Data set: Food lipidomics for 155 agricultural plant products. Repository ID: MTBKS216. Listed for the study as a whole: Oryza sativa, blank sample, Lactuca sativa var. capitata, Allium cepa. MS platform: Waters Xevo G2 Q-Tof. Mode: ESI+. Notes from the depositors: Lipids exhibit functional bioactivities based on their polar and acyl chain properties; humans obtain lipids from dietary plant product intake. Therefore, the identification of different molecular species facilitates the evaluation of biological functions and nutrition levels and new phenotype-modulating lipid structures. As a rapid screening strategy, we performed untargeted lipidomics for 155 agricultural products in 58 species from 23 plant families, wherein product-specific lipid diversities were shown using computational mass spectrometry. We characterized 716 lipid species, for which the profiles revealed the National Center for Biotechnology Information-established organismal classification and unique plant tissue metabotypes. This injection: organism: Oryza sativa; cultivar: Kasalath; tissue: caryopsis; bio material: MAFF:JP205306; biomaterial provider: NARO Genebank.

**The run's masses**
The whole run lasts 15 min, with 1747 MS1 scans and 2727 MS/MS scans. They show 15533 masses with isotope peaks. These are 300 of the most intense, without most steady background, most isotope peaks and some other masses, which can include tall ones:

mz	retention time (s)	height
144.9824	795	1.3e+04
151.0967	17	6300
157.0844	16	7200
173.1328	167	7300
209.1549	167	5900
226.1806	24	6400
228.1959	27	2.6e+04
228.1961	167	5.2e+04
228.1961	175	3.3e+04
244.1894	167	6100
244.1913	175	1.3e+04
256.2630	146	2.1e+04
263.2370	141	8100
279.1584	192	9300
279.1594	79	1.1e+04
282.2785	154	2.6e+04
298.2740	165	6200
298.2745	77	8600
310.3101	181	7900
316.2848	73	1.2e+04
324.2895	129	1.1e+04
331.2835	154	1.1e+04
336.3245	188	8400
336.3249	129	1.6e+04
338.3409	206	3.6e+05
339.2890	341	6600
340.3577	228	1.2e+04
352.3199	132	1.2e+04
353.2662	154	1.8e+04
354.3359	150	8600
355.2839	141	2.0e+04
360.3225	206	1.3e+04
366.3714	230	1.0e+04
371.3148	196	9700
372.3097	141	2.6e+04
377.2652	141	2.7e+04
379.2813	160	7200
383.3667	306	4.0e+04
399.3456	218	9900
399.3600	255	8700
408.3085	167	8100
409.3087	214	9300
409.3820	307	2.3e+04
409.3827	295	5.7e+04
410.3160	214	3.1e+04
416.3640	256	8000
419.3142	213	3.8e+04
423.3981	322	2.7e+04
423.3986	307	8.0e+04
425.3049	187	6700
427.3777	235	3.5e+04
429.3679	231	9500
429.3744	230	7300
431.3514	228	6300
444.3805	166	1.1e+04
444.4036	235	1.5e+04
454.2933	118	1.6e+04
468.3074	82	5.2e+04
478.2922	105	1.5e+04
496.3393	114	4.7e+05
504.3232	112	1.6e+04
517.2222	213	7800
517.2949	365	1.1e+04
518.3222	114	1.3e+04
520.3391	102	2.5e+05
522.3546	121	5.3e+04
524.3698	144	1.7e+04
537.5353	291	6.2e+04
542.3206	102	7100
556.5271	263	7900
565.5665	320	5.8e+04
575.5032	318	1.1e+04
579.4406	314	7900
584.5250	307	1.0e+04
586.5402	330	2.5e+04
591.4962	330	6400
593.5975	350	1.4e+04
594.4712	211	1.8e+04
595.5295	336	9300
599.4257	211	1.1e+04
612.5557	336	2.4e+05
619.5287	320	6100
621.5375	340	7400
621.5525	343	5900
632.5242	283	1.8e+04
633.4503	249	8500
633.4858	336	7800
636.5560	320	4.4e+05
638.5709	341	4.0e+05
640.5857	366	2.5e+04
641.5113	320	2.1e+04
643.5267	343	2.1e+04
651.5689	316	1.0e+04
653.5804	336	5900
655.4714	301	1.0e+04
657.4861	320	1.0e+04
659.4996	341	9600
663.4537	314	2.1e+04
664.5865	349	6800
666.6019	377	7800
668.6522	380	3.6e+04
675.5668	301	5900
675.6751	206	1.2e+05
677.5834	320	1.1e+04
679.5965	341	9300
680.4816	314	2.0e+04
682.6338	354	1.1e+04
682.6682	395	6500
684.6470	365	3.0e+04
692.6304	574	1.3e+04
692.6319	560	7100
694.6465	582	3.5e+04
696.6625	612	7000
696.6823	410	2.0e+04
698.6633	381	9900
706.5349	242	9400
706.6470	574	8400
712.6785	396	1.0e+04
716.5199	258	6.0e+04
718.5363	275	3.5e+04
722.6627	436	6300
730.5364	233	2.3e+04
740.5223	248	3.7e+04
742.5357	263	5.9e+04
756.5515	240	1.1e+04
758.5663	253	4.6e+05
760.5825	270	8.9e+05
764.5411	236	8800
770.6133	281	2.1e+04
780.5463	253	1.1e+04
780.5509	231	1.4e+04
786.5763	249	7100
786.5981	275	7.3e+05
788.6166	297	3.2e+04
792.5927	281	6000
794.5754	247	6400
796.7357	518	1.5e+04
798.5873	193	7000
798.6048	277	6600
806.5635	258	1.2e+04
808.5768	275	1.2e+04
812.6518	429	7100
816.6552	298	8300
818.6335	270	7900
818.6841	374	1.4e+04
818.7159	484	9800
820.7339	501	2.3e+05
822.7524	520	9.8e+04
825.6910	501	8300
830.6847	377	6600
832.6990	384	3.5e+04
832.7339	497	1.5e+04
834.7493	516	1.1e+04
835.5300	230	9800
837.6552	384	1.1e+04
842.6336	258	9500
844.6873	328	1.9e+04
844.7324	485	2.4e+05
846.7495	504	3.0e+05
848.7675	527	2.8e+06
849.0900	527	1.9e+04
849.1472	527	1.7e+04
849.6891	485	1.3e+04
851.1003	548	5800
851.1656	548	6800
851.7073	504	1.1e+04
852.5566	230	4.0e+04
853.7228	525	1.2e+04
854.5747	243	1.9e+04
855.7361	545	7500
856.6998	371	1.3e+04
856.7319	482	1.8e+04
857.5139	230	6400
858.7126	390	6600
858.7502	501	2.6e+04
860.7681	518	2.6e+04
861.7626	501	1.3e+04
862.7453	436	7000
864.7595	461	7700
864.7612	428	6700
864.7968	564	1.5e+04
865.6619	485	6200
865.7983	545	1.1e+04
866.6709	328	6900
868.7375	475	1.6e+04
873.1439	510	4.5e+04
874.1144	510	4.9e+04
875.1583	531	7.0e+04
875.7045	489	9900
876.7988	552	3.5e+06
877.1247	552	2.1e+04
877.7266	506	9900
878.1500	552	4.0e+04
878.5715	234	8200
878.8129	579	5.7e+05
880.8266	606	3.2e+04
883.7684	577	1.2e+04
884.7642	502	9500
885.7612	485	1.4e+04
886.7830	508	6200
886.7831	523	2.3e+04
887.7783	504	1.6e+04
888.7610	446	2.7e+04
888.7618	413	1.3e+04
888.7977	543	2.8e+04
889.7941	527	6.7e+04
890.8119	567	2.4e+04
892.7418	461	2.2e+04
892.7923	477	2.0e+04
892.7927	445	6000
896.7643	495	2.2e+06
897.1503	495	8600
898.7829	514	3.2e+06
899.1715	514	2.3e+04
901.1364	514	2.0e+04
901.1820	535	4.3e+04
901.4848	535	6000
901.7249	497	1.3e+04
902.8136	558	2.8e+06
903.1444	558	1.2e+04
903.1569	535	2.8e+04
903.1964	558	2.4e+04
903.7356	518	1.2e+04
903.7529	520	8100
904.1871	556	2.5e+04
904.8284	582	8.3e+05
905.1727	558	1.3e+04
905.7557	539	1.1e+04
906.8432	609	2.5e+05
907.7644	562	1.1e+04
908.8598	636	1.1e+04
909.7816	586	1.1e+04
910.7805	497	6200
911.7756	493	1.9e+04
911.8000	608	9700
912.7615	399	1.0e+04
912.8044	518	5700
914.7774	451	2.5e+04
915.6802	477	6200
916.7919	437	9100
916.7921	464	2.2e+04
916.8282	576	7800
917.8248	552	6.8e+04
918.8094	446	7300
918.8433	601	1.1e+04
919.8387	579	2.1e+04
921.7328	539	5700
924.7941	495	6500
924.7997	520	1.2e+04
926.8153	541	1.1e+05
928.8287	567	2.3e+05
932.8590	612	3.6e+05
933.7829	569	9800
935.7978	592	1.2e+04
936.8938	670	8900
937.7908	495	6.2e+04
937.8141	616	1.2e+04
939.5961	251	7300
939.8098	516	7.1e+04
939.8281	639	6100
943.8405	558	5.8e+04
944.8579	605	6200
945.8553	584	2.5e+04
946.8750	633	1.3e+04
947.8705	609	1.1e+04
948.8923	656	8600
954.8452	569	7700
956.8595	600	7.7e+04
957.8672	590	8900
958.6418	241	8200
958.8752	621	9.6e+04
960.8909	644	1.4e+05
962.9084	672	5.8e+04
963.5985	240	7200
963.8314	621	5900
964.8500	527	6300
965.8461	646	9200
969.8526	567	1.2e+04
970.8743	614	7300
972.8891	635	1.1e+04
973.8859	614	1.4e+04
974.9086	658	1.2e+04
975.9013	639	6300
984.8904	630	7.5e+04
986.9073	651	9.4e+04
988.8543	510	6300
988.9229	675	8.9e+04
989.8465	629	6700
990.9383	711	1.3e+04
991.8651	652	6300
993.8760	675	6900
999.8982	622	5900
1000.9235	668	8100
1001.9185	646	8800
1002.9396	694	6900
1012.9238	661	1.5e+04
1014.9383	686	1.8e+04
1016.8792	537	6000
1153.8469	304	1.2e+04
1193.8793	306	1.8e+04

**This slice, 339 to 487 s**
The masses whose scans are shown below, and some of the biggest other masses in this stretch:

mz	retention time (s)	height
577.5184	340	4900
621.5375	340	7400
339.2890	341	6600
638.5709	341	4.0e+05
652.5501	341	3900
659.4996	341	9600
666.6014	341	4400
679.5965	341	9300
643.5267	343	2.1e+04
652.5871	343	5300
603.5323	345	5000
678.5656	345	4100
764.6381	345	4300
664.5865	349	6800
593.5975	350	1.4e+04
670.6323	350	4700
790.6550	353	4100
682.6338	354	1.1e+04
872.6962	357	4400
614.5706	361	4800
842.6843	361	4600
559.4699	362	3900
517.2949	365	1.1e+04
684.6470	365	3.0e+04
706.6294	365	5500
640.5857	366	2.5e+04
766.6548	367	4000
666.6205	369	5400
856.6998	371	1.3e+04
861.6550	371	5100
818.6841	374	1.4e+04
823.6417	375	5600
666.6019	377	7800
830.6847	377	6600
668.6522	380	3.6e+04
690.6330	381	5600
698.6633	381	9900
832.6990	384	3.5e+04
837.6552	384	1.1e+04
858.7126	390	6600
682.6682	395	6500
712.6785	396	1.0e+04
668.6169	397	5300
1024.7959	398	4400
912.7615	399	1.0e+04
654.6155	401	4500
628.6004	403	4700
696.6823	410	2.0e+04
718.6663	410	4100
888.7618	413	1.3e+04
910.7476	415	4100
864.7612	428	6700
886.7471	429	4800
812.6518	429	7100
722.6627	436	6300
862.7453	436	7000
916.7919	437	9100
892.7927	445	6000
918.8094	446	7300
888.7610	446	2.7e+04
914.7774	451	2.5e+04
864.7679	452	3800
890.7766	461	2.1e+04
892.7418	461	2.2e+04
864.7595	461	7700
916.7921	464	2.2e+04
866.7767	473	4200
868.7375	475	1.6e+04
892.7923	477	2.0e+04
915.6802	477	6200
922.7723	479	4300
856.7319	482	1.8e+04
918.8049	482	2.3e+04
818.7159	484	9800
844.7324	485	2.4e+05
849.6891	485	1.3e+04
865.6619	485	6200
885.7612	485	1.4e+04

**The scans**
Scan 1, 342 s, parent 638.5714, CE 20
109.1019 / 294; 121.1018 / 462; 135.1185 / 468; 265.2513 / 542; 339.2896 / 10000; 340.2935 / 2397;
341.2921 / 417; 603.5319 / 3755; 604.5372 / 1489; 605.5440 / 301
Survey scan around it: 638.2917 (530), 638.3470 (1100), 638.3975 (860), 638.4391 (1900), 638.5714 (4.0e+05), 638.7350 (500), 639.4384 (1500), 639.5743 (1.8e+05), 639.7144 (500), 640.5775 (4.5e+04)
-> DG 18:1_18:1, C39H72O5, [M+NH4]+; diacylglycerol by its class-specific fragments.
Peaks:
  603.5319 C39H71O4+ (H2O + NH3 lost)
  339.2896 C21H39O3+
  265.2513 C18H33O+
  121.1018 C9H13+

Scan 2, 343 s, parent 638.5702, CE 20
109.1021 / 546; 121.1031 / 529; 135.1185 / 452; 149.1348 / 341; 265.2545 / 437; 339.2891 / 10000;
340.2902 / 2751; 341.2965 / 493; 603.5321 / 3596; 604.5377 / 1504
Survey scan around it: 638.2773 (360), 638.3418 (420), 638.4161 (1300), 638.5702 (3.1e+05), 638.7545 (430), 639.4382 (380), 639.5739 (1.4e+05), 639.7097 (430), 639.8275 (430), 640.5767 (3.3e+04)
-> Lipid: DG 18:1_18:1 (C39H72O5, [M+NH4]+).
Peaks:
  603.5321 C39H71O4+ (H2O + NH3 lost)
  339.2891 C21H39O3+
  265.2545 C18H33O+
  109.1021 C8H13+

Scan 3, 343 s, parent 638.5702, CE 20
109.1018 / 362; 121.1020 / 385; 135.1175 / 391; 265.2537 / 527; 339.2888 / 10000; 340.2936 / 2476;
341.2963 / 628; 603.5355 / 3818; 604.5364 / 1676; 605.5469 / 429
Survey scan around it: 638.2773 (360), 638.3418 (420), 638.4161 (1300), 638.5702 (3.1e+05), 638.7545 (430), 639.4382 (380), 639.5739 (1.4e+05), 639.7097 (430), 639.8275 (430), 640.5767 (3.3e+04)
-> diacylglycerol; DG 18:1_18:1; C39H72O5; [M+NH4]+. Chain lengths come from the fragments; sn-positions and double-bond positions are open.
Peaks:
  603.5355 C39H71O4+ (H2O + NH3 lost)
  339.2888 C21H39O3+
  265.2537 C18H33O+

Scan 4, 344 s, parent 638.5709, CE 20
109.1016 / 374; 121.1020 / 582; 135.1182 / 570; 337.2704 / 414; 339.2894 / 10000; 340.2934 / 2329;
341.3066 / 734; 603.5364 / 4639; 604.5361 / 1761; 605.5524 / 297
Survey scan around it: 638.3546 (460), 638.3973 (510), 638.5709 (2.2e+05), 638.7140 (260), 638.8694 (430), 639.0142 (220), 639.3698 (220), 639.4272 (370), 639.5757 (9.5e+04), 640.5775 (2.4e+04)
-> diacylglycerol; DG 18:1_18:1; C39H72O5; [M+NH4]+.
Peaks:
  603.5364 C39H71O4+ (H2O + NH3 lost)
  341.3066 C21H41O3+
  339.2894 C21H39O3+
  121.1020 C9H13+

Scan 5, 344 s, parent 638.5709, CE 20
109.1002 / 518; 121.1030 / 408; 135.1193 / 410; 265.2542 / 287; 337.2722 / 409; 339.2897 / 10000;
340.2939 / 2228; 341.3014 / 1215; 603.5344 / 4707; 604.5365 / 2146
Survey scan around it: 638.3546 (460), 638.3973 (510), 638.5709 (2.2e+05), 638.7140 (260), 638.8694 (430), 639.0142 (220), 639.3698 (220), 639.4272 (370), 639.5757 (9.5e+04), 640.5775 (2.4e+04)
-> Lipid: DG 18:1_18:1 (C39H72O5, [M+NH4]+). Double-bond positions are not determined.
Peaks:
  603.5344 C39H71O4+ (H2O + NH3 lost)
  339.2897 C21H39O3+
  337.2722 C21H37O3+
  109.1002 C8H13+

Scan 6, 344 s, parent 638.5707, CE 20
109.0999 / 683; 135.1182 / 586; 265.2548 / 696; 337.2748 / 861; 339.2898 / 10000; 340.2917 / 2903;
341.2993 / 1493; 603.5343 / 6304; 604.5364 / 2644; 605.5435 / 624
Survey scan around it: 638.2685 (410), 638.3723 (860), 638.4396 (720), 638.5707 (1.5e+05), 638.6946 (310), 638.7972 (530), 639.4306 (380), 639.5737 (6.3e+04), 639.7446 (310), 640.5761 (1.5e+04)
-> diacylglycerol; DG 18:1_18:1; C39H72O5; [M+NH4]+.
Peaks:
  603.5343 C39H71O4+ (H2O + NH3 lost)
  339.2898 C21H39O3+
  337.2748 C21H37O3+

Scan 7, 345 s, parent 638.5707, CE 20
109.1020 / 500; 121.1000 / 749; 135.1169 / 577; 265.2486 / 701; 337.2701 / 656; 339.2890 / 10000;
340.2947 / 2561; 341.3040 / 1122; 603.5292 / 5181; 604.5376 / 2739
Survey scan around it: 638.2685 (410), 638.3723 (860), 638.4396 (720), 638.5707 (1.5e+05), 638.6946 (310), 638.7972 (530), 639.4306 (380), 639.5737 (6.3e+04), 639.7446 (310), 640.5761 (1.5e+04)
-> diacylglycerol; DG 18:1_18:1; C39H72O5; [M+NH4]+. Double-bond positions are not determined.
Peaks:
  341.3040 C21H41O3+
  339.2890 C21H39O3+
  135.1169 C10H15+
  121.1000 C9H13+
  109.1020 C8H13+

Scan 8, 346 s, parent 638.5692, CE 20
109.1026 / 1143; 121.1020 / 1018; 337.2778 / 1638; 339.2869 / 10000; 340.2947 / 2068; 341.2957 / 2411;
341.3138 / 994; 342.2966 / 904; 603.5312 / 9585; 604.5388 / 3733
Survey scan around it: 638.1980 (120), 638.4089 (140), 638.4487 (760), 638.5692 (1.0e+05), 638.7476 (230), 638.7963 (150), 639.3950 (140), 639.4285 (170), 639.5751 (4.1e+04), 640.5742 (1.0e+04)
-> Level 3: DG 18:1_18:1 | C39H72O5 | [M+NH4]+.
Peaks:
  604.5388 C39H72O4+•
  603.5312 C39H71O4+ (H2O + NH3 lost)
  339.2869 C21H39O3+
  337.2778 C24H35N+•
  121.1020 C9H13+

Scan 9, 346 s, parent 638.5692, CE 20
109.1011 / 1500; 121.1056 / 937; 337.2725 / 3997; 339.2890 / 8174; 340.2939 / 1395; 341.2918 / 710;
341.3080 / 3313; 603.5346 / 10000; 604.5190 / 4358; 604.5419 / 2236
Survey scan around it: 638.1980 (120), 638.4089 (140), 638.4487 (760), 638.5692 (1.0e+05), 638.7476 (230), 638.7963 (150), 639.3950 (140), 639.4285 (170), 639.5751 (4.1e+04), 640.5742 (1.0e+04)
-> Ion formula C39H76NO5+; adduct and structure open. Confidence 0.98.
Peaks:
  604.5419 C39H72O4+•
  603.5346 C39H71O4+ (H2O + NH3 lost)
  341.3080 C24H39N+•
  339.2890 C21H39O3+
  337.2725 C21H37O3+
  109.1011 C8H13+

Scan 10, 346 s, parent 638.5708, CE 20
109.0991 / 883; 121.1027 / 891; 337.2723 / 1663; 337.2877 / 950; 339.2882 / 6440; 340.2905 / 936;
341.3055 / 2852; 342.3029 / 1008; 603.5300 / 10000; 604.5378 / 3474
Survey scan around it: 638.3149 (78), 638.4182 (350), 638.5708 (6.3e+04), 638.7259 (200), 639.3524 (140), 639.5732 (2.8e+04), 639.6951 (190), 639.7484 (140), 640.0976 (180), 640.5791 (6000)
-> Lipid: DG 36:2 (C39H72O5, [M+NH4]+).
Peaks:
  342.3029 C20H40NO3+
  341.3055 C21H41O3+
  339.2882 C21H39O3+
  337.2877 C25H37+
  337.2723 C21H37O3+

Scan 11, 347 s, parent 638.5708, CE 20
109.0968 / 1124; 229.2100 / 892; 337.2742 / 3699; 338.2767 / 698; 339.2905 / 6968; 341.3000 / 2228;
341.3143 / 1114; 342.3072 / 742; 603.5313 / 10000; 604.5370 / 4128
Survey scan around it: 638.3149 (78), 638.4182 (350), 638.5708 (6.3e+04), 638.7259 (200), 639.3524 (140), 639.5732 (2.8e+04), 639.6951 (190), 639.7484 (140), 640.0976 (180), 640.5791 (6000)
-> diacylglycerol; DG 36:2; C39H72O5; [M+NH4]+.
Peaks:
  603.5313 C39H71O4+ (H2O + NH3 lost)
  339.2905 C21H39O3+
  337.2742 C21H37O3+

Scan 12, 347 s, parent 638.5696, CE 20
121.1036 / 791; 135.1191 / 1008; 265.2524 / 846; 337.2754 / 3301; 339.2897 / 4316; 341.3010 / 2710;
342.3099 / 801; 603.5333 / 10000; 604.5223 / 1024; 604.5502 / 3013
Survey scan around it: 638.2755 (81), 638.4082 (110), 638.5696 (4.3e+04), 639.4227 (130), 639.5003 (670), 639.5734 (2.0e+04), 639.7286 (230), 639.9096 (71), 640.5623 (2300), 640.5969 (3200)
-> [M+NH4]+ of DG 36:2, C39H72O5 (rule-based lipid annotation). Only the total of carbons and double bonds is known.
Peaks:
  603.5333 C39H71O4+ (H2O + NH3 lost)
  339.2897 C21H39O3+
  337.2754 C21H37O3+
  265.2524 C18H33O+

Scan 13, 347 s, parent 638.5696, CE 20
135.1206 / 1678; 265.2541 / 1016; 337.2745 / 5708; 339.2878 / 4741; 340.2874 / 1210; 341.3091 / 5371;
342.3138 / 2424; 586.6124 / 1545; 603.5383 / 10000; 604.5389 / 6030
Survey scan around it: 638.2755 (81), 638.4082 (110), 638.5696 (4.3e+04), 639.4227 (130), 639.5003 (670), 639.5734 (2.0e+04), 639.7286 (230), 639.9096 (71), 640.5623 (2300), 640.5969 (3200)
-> Ion formula C39H76NO5+; adduct and structure open. Confidence 1.00.
Peaks:
  604.5389 C39H72O4+•
  603.5383 C39H71O4+ (H2O + NH3 lost)
  341.3091 C24H39N+•
  339.2878 C21H39O3+
  337.2745 C21H37O3+
  265.2541 C18H33O+

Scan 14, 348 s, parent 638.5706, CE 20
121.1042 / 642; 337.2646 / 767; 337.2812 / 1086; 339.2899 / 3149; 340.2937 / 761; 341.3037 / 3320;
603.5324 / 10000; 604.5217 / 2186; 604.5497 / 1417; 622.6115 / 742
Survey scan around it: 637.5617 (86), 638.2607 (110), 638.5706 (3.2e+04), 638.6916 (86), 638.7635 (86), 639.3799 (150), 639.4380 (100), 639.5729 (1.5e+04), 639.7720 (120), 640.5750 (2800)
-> DG 36:2, C39H72O5, [M+NH4]+; diacylglycerol by its class-specific fragments.
Peaks:
  603.5324 C39H71O4+ (H2O + NH3 lost)
  341.3037 C21H41O3+
  339.2899 C21H39O3+

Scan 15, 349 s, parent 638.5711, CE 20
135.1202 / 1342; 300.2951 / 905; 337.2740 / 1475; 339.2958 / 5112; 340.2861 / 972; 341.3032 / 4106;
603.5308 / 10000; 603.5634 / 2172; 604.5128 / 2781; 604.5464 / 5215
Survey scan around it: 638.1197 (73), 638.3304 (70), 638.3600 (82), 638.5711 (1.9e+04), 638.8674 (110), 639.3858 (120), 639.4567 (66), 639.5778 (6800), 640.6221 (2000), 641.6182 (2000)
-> diacylglycerol; DG 18:0_18:2; C39H72O5; [M+NH4]+.
Peaks:
  604.5464 C39H72O4+•
  603.5308 C39H71O4+ (H2O + NH3 lost)
  341.3032 C21H41O3+
  340.2861 C20H38NO3+
  337.2740 C21H37O3+

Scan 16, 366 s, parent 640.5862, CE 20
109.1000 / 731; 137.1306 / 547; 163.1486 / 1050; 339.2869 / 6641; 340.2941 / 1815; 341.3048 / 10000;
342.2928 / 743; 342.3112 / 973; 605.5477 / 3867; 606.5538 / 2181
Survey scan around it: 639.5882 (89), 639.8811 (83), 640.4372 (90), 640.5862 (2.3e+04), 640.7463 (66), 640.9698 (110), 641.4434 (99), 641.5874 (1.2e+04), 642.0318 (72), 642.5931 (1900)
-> diacylglycerol; DG 18:0_18:1; C39H74O5; [M+NH4]+.
Peaks:
  605.5477 C39H73O4+ (H2O + NH3 lost)
  341.3048 C21H41O3+
  339.2869 C21H39O3+
  163.1486 C12H19+
  109.1000 C8H13+

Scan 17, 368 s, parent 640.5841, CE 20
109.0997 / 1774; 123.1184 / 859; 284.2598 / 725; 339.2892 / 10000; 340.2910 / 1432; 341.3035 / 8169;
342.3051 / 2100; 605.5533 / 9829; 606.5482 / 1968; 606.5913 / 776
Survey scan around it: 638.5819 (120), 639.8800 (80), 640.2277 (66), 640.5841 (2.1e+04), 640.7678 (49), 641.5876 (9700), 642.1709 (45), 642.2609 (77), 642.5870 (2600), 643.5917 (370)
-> [M+NH4]+ of DG 18:0_18:1, C39H74O5 (rule-based lipid annotation). Double-bond positions are not determined.
Peaks:
  606.5482 C38H72NO4+
  605.5533 C39H73O4+ (H2O + NH3 lost)
  341.3035 C21H41O3+
  339.2892 C21H39O3+
  284.2598 C17H34NO2+

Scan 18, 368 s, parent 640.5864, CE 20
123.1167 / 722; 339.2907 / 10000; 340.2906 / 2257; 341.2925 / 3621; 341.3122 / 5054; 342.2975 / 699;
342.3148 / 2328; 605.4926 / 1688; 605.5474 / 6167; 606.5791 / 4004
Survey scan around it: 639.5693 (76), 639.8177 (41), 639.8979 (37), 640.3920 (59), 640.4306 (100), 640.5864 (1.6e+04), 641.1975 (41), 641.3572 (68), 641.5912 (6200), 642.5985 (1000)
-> Ion formula C39H78NO5+; adduct and structure open. Confidence 0.99.
Peaks:
  605.5474 C39H73O4+ (H2O + NH3 lost)
  339.2907 C21H39O3+
  123.1167 C9H15+

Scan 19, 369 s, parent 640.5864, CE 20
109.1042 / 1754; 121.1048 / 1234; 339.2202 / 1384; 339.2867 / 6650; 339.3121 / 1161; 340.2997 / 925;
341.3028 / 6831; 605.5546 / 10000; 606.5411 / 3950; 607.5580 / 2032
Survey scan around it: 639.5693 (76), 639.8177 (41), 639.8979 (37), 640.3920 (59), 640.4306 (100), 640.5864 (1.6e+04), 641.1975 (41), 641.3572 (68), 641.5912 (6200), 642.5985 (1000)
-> Ion formula C39H78NO5+; adduct and structure open. Confidence 1.00.
Peaks:
  606.5411 C38H72NO4+
  605.5546 C39H73O4+ (H2O + NH3 lost)
  341.3028 C21H41O3+
  340.2997 C24H38N+

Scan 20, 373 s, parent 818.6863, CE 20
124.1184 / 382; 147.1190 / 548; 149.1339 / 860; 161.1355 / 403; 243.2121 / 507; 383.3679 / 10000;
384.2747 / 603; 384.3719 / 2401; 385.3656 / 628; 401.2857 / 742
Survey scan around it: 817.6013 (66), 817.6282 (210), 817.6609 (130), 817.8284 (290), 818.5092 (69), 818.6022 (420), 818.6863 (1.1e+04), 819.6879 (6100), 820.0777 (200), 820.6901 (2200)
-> [M+NH4]+ of C50H88O7: CCCCCCCCCCCCCCCC(=O)OCC1OC(OC2CCC3(C)C(=CCC4C3CCC3(C)C(C(C)CCC(C)C(C)C)CCC43)C2)C(O)C(O)C1O, or an isomer much like it. Confidence 0.90.
Peaks:
  401.2857 C29H37O+
  385.3656 C24H49O3+
  384.2747 C21H38NO5+
  383.3679 C28H47+
  243.2121 C18H27+
Possible structures for C50H88O7 [M+NH4]+ (probability):
  CCCCCCCCCCCCCCCC(=O)OCC1OC(OC2CCC3(C)C(=CCC4C3CCC3(C)C(C(C)CCC(C)C(C)C)CCC43)C2)C(O)C(O)C1O (0.47)
  CCCCCCCCCCCCCCCC(=O)OCC1OC(OC2CCC3C(=CCC4C3CCC3(C)C(C(C)CCC(CC)C(C)C)CCC43)C2)C(O)C(O)C1O (in silico) (0.04)
  CCCCCCCCCCCCCCCC(=O)OCC1OC(OC2CCC3(C)C(=CCC4C5CCC(C(C)CCC(CC)C(C)C)C5CCC43)C2)C(O)C(O)C1O (in silico) (0.04)
  something else (0.45)

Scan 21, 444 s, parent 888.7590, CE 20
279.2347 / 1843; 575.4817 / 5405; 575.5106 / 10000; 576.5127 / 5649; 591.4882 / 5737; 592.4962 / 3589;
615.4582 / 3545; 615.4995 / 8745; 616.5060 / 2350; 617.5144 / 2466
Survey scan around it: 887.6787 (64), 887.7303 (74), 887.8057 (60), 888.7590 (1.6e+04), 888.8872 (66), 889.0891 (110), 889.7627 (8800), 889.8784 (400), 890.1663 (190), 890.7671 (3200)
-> Best ion formula, uncertain: C55H102NO7+. Confidence 0.78.
Peaks:
  617.5144 C39H69O5+
  616.5060 C39H68O5+•
  615.4995 C39H67O5+
  592.4962 C36H66NO5+
  591.4882 C36H65NO5+•
  576.5127 C37H68O4+•

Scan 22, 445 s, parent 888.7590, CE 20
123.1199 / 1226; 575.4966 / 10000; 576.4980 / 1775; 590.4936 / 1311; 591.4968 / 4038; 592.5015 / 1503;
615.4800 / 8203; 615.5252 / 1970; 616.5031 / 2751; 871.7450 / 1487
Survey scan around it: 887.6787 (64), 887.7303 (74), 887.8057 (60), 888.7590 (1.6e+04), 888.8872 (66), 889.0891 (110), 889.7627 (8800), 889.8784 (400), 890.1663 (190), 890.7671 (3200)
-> Ion formula C55H102NO7+; adduct and structure open. A better scan would help confirm this.

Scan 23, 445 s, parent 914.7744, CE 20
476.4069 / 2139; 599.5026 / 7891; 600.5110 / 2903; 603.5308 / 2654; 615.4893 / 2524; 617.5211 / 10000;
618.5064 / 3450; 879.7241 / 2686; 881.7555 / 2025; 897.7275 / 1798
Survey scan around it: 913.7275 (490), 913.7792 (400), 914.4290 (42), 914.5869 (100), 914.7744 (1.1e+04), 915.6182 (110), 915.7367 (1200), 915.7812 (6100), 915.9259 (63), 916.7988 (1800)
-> Ion formula C57H104NO7+; adduct and structure open. Confidence 0.94. Class: Glycerolipids. A better scan would help confirm this.
Peaks:
  618.5064 C38H68NO5+
  615.4893 C38H65NO5+•
  603.5308 C39H71O4+
  600.5110 C39H68O4+•
  599.5026 C39H67O4+

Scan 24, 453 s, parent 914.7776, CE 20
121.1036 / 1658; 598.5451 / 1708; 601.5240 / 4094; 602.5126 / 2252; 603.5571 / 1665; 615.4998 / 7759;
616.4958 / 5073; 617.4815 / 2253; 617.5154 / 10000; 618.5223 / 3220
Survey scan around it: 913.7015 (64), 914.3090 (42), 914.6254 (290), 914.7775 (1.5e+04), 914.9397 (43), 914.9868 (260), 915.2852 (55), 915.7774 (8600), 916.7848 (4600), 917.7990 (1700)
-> Ion formula C57H104NO7+; adduct and structure open. Confidence 1.00. Class: Glycerolipids.
Peaks:
  618.5223 C39H70O5+•
  617.5154 C39H69O5+
  617.4815 C38H65O6+
  616.4958 C38H66NO5+
  615.4998 C39H67O5+
  603.5571 C36H75O6+
  602.5126 C38H68NO4+
  598.5451 C36H72NO5+

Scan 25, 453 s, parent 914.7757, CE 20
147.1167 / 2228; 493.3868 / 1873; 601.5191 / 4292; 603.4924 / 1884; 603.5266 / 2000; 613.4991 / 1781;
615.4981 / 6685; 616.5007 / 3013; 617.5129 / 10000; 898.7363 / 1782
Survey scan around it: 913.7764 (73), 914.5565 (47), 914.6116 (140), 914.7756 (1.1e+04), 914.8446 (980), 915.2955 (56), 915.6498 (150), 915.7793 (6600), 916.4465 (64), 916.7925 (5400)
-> Ion C57H104NO7+, likely [M+NH4]+ of C57H100O7; structure open. Confidence 0.92.
Peaks:
  617.5129 C39H69O5+
  615.4981 C39H67O5+
  613.4991 C36H69O7+
  603.5266 C38H69NO4+•
  601.5191 C39H69O4+
  147.1167 C11H15+

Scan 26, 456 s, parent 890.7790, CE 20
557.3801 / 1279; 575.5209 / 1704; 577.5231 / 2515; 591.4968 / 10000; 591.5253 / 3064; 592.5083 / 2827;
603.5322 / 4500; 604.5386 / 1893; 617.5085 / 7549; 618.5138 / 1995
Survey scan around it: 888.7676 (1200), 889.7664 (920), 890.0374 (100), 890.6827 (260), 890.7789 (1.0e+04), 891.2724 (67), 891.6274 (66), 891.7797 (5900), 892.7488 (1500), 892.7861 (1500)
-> Ion formula C55H104NO7+; adduct and structure open. Confidence 0.97.
Peaks:
  604.5386 C39H72O4+•
  603.5322 C39H71O4+
  592.5083 C37H68O5+•
  591.5253 C37H69NO4+•
  591.4968 C37H67O5+
  577.5231 C37H69O4+
  575.5209 C34H71O6+

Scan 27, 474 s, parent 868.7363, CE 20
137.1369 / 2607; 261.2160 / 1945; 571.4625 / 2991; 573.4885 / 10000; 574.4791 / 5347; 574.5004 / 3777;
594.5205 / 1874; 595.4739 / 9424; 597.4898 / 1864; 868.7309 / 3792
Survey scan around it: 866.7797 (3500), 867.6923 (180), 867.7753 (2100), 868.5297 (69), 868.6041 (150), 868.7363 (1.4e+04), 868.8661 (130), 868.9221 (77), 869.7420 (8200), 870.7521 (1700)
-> Ion formula C55H98NO6+; adduct and structure open. Confidence 0.97.
Peaks:
  868.7309 precursor
  597.4898 C39H65O4+
  595.4739 C39H63O4+
  574.5004 C33H68NO6+
  574.4791 C36H64NO4+
  573.4885 C37H65O4+
  571.4625 C36H61NO4+•

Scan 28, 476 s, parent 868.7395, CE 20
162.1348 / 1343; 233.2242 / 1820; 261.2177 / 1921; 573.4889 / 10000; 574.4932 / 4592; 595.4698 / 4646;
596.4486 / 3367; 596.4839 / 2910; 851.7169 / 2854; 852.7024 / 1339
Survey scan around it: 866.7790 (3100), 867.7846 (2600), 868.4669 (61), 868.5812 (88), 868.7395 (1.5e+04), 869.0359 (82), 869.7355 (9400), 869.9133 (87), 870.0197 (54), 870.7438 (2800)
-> Lipid: TG 52:6 (C55H94O6, [M+NH4]+).
Peaks:
  852.7024 C54H94NO6+ (CH4 lost)
  851.7169 C55H95O6+ (NH3 lost)
  596.4839 C39H64O4+•
  595.4698 C39H63O4+
  573.4889 C37H65O4+

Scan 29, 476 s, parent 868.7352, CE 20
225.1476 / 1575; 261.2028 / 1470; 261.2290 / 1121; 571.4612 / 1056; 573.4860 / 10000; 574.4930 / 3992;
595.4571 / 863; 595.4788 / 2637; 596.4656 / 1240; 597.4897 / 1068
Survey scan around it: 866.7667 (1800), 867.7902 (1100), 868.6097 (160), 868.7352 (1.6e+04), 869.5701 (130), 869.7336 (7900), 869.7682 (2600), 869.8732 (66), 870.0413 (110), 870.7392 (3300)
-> Ion formula C55H98NO6+; adduct and structure open. Confidence 0.98.
Peaks:
  597.4897 C39H65O4+
  596.4656 C38H62NO4+
  595.4788 C35H65NO6+•
  574.4930 C37H66O4+•
  573.4860 C37H65O4+
  571.4612 C36H61NO4+•
  225.1476 C13H21O3+

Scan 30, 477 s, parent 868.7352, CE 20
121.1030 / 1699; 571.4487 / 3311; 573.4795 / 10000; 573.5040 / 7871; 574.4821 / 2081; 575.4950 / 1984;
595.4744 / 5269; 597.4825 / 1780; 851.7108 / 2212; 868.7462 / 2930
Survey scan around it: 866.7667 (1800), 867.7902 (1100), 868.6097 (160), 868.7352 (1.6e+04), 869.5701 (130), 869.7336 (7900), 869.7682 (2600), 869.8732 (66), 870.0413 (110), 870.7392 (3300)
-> Ion formula C55H98NO6+; adduct and structure open. Confidence 0.99.
Peaks:
  868.7462 precursor
  851.7108 C55H95O6+ (NH3 lost)
  595.4744 C39H63O4+
  575.4950 C36H65NO4+•
  573.4795 C36H63NO4+•

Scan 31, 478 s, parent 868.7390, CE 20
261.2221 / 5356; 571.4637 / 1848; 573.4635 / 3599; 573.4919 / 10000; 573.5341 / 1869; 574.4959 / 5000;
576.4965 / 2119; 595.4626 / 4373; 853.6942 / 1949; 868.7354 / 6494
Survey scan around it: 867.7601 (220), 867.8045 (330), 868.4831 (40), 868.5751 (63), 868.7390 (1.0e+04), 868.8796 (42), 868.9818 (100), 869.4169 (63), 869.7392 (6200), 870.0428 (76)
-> Ion formula C55H98NO6+; adduct and structure open. Confidence 0.95. Class: Glycerolipids.
Peaks:
  868.7354 precursor
  595.4626 C38H61NO4+•
  576.4965 C36H66NO4+
  573.4919 C37H65O4+
  571.4637 C36H61NO4+•
  261.2221 C18H29O+

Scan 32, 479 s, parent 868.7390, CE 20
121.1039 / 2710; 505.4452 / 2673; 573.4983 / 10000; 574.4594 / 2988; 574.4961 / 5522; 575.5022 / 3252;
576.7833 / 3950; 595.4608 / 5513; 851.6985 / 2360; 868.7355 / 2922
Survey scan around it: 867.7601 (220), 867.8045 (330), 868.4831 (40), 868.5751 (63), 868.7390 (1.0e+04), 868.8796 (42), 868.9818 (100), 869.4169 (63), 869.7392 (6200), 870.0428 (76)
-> Ion formula C55H98NO6+; adduct and structure open. Confidence 0.94. Class: Glycerolipids.
Peaks:
  868.7355 precursor
  595.4608 C38H61NO4+•
  575.5022 C37H67O4+
  574.4961 C37H66O4+•
  574.4594 C36H62O5+•
  505.4452 C29H61O6+

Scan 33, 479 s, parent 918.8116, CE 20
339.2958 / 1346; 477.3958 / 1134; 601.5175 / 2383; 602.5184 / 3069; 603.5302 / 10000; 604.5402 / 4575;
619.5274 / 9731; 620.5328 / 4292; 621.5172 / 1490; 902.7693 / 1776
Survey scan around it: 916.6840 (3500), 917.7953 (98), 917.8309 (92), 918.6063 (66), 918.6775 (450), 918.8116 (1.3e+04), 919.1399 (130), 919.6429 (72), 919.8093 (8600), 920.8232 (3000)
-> Ion formula C57H108NO7+; adduct and structure open. Confidence 0.96. Class: Glycerolipids.
Peaks:
  619.5274 C39H71O5+
  604.5402 C39H72O4+•
  603.5302 C39H71O4+
  602.5184 C38H68NO4+
  601.5175 C39H69O4+
  477.3958 C30H53O4+

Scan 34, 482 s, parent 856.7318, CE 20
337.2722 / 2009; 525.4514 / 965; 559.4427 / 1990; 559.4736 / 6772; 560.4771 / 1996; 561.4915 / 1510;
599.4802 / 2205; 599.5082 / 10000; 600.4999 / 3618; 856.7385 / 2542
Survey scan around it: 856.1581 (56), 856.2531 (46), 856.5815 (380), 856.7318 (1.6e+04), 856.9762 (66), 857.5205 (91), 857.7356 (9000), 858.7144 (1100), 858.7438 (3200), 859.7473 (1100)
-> Ion formula C54H98NO6+; adduct and structure open. Confidence 0.98.
Peaks:
  856.7385 precursor
  600.4999 C38H66NO4+
  561.4915 C36H65O4+
  559.4736 C36H63O4+
  525.4514 C32H61O5+
  337.2722 C21H37O3+

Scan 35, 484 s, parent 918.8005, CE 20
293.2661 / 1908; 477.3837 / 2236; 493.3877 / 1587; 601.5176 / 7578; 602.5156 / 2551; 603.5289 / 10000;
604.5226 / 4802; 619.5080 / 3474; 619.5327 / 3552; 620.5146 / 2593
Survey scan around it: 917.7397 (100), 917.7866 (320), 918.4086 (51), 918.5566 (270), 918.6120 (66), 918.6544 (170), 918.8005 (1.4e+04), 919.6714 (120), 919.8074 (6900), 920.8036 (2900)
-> Best ion formula, uncertain: C57H106NO7+. What was isolated is the M+2 isotope of that ion.

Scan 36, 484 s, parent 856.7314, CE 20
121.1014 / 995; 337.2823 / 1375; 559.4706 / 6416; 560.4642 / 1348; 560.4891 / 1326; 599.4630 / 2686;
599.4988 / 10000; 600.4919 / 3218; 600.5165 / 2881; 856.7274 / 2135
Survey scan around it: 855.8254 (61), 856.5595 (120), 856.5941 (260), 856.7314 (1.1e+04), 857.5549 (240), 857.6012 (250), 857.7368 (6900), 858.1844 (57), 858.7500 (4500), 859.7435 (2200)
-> Best ion formula, uncertain: C54H98NO6+. Confidence 0.76. Class: Glycerolipids.
Peaks:
  600.5165 C35H70NO6+
  599.4988 C39H67O4+
  599.4630 C38H63O5+
  560.4891 C32H66NO6+
  560.4642 C35H62NO4+
  559.4706 C36H63O4+
  121.1014 C9H13+

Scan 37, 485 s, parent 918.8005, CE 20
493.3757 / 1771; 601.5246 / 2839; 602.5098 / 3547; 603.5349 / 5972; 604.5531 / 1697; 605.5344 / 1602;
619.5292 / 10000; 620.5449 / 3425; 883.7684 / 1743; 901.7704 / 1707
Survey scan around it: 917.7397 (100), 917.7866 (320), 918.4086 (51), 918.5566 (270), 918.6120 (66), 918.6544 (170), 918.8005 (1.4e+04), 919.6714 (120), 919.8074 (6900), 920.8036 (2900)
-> Best ion formula, uncertain: C57H106NO7+. What was isolated is the M+2 isotope of that ion. Confidence 0.69.

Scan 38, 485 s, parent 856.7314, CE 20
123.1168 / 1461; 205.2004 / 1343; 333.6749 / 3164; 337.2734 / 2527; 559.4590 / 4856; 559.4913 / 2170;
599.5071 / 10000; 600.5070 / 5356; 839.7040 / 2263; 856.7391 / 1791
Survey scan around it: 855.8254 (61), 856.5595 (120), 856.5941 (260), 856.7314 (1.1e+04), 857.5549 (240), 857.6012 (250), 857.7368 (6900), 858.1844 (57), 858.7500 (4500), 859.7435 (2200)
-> Best ion formula, uncertain: C54H98NO6+. Confidence 0.84.
Peaks:
  856.7391 precursor
  600.5070 C39H68O4+•
  599.5071 C39H67O4+
  559.4913 C33H67O6+
  559.4590 C35H61NO4+•
  337.2734 C21H37O3+
  123.1168 C9H15+

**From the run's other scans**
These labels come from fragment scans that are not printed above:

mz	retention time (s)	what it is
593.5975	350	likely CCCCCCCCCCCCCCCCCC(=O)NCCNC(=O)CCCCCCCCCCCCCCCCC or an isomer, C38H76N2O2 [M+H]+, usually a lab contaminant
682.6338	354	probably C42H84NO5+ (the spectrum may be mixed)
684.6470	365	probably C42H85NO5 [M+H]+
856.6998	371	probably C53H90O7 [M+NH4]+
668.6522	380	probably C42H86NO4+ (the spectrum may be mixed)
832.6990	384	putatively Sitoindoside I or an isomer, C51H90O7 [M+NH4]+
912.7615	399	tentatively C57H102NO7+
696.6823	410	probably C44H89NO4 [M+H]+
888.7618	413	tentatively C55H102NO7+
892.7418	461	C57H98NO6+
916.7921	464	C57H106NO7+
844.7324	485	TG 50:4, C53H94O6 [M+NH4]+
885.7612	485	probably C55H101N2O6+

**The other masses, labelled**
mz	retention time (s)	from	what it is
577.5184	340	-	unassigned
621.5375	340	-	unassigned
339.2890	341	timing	probably an in-source fragment of the molecule that gives 638.5709 (DG 18:1_18:1)
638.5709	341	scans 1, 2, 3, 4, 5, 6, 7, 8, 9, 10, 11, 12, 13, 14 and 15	DG 18:1_18:1, C39H72O5 [M+NH4]+
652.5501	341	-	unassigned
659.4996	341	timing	probably [M+K]+ of the molecule that gives 638.5709 (DG 18:1_18:1)
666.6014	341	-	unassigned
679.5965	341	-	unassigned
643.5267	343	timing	probably [M+Na]+ of the molecule that gives 638.5709 (DG 18:1_18:1)
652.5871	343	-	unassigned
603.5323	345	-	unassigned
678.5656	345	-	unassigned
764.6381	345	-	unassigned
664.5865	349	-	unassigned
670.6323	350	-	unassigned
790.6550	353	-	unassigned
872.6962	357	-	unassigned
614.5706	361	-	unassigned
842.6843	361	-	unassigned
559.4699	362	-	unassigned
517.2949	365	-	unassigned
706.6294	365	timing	probably [M+Na]+ of the molecule that gives 684.6470 (C42H85NO5)
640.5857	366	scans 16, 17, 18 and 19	DG 18:0_18:1, C39H74O5 [M+NH4]+
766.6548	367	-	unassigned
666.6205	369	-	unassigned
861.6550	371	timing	probably [M+Na]+ of the molecule that gives 856.6998 (C53H90O7)
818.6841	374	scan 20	CCCCCCCCCCCCCCCC(=O)OCC1OC(OC2CCC3(C)C(=CCC4C3CCC3(C)C(C(C)CCC(C)C(C)C)CCC43)C2)C(O)C(O)C1O or an isomer, C50H88O7 [M+NH4]+
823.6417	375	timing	probably [M+Na]+ of the molecule that gives 818.6841 (C50H88O7)
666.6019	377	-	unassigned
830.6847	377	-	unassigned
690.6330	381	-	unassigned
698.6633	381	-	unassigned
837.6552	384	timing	probably [M+Na]+ of the molecule that gives 832.6990 (putatively Sitoindoside I or an isomer)
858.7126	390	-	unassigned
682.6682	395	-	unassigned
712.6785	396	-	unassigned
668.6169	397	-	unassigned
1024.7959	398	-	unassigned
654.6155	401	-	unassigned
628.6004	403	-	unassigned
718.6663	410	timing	probably [M+Na]+ of the molecule that gives 696.6823 (C44H89NO4)
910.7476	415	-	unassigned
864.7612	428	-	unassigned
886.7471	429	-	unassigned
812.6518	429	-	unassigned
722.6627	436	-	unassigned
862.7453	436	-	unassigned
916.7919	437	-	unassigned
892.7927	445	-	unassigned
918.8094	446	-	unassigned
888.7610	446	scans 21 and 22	tentatively C55H102NO7+
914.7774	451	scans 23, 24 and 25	probably C57H100O7 [M+NH4]+
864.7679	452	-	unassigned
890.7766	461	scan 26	C55H104NO7+
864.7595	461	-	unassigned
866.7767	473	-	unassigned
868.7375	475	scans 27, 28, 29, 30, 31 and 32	TG 52:6, C55H94O6 [M+NH4]+
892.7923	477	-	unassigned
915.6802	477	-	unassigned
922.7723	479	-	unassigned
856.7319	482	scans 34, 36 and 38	C54H98NO6+
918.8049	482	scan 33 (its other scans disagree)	C57H108NO7+
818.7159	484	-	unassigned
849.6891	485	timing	probably [M+Na]+ of the molecule that gives 844.7324 (TG 50:4)
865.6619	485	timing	probably [M+K]+ of the molecule that gives 844.7324 (TG 50:4)

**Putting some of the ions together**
- At 341 s, 4 masses probably come from one molecule, DG 18:1_18:1 (C39H72O5): 638.5709 [M+NH4]+, 643.5267 [M+Na]+, 659.4996 [M+K]+ and 339.2890 fragment.
- At 365 s, 2 masses probably come from one molecule, C42H85NO5: 684.6470 [M+H]+ and 706.6294 [M+Na]+.
- At 371 s, 2 masses probably come from one molecule, C53H90O7: 856.6998 [M+NH4]+ and 861.6550 [M+Na]+.
- At 374 s, 2 masses probably come from one molecule, CCCCCCCCCCCCCCCC(=O)OCC1OC(OC2CCC3(C)C(=CCC4C3CCC3(C)C(C(C)CCC(C)C(C)C)CCC43)C2)C(O)C(O)C1O or an isomer (C50H88O7): 818.6841 [M+NH4]+ and 823.6417 [M+Na]+.
- At 384 s, 2 masses probably come from one molecule, putatively Sitoindoside I or an isomer (C51H90O7): 832.6990 [M+NH4]+ and 837.6552 [M+Na]+.
- At 410 s, 2 masses probably come from one molecule, C44H89NO4: 696.6823 [M+H]+ and 718.6663 [M+Na]+.
- At 485 s, 3 masses probably come from one molecule, TG 50:4 (C53H94O6): 844.7324 [M+NH4]+, 849.6891 [M+Na]+ and 865.6619 [M+K]+.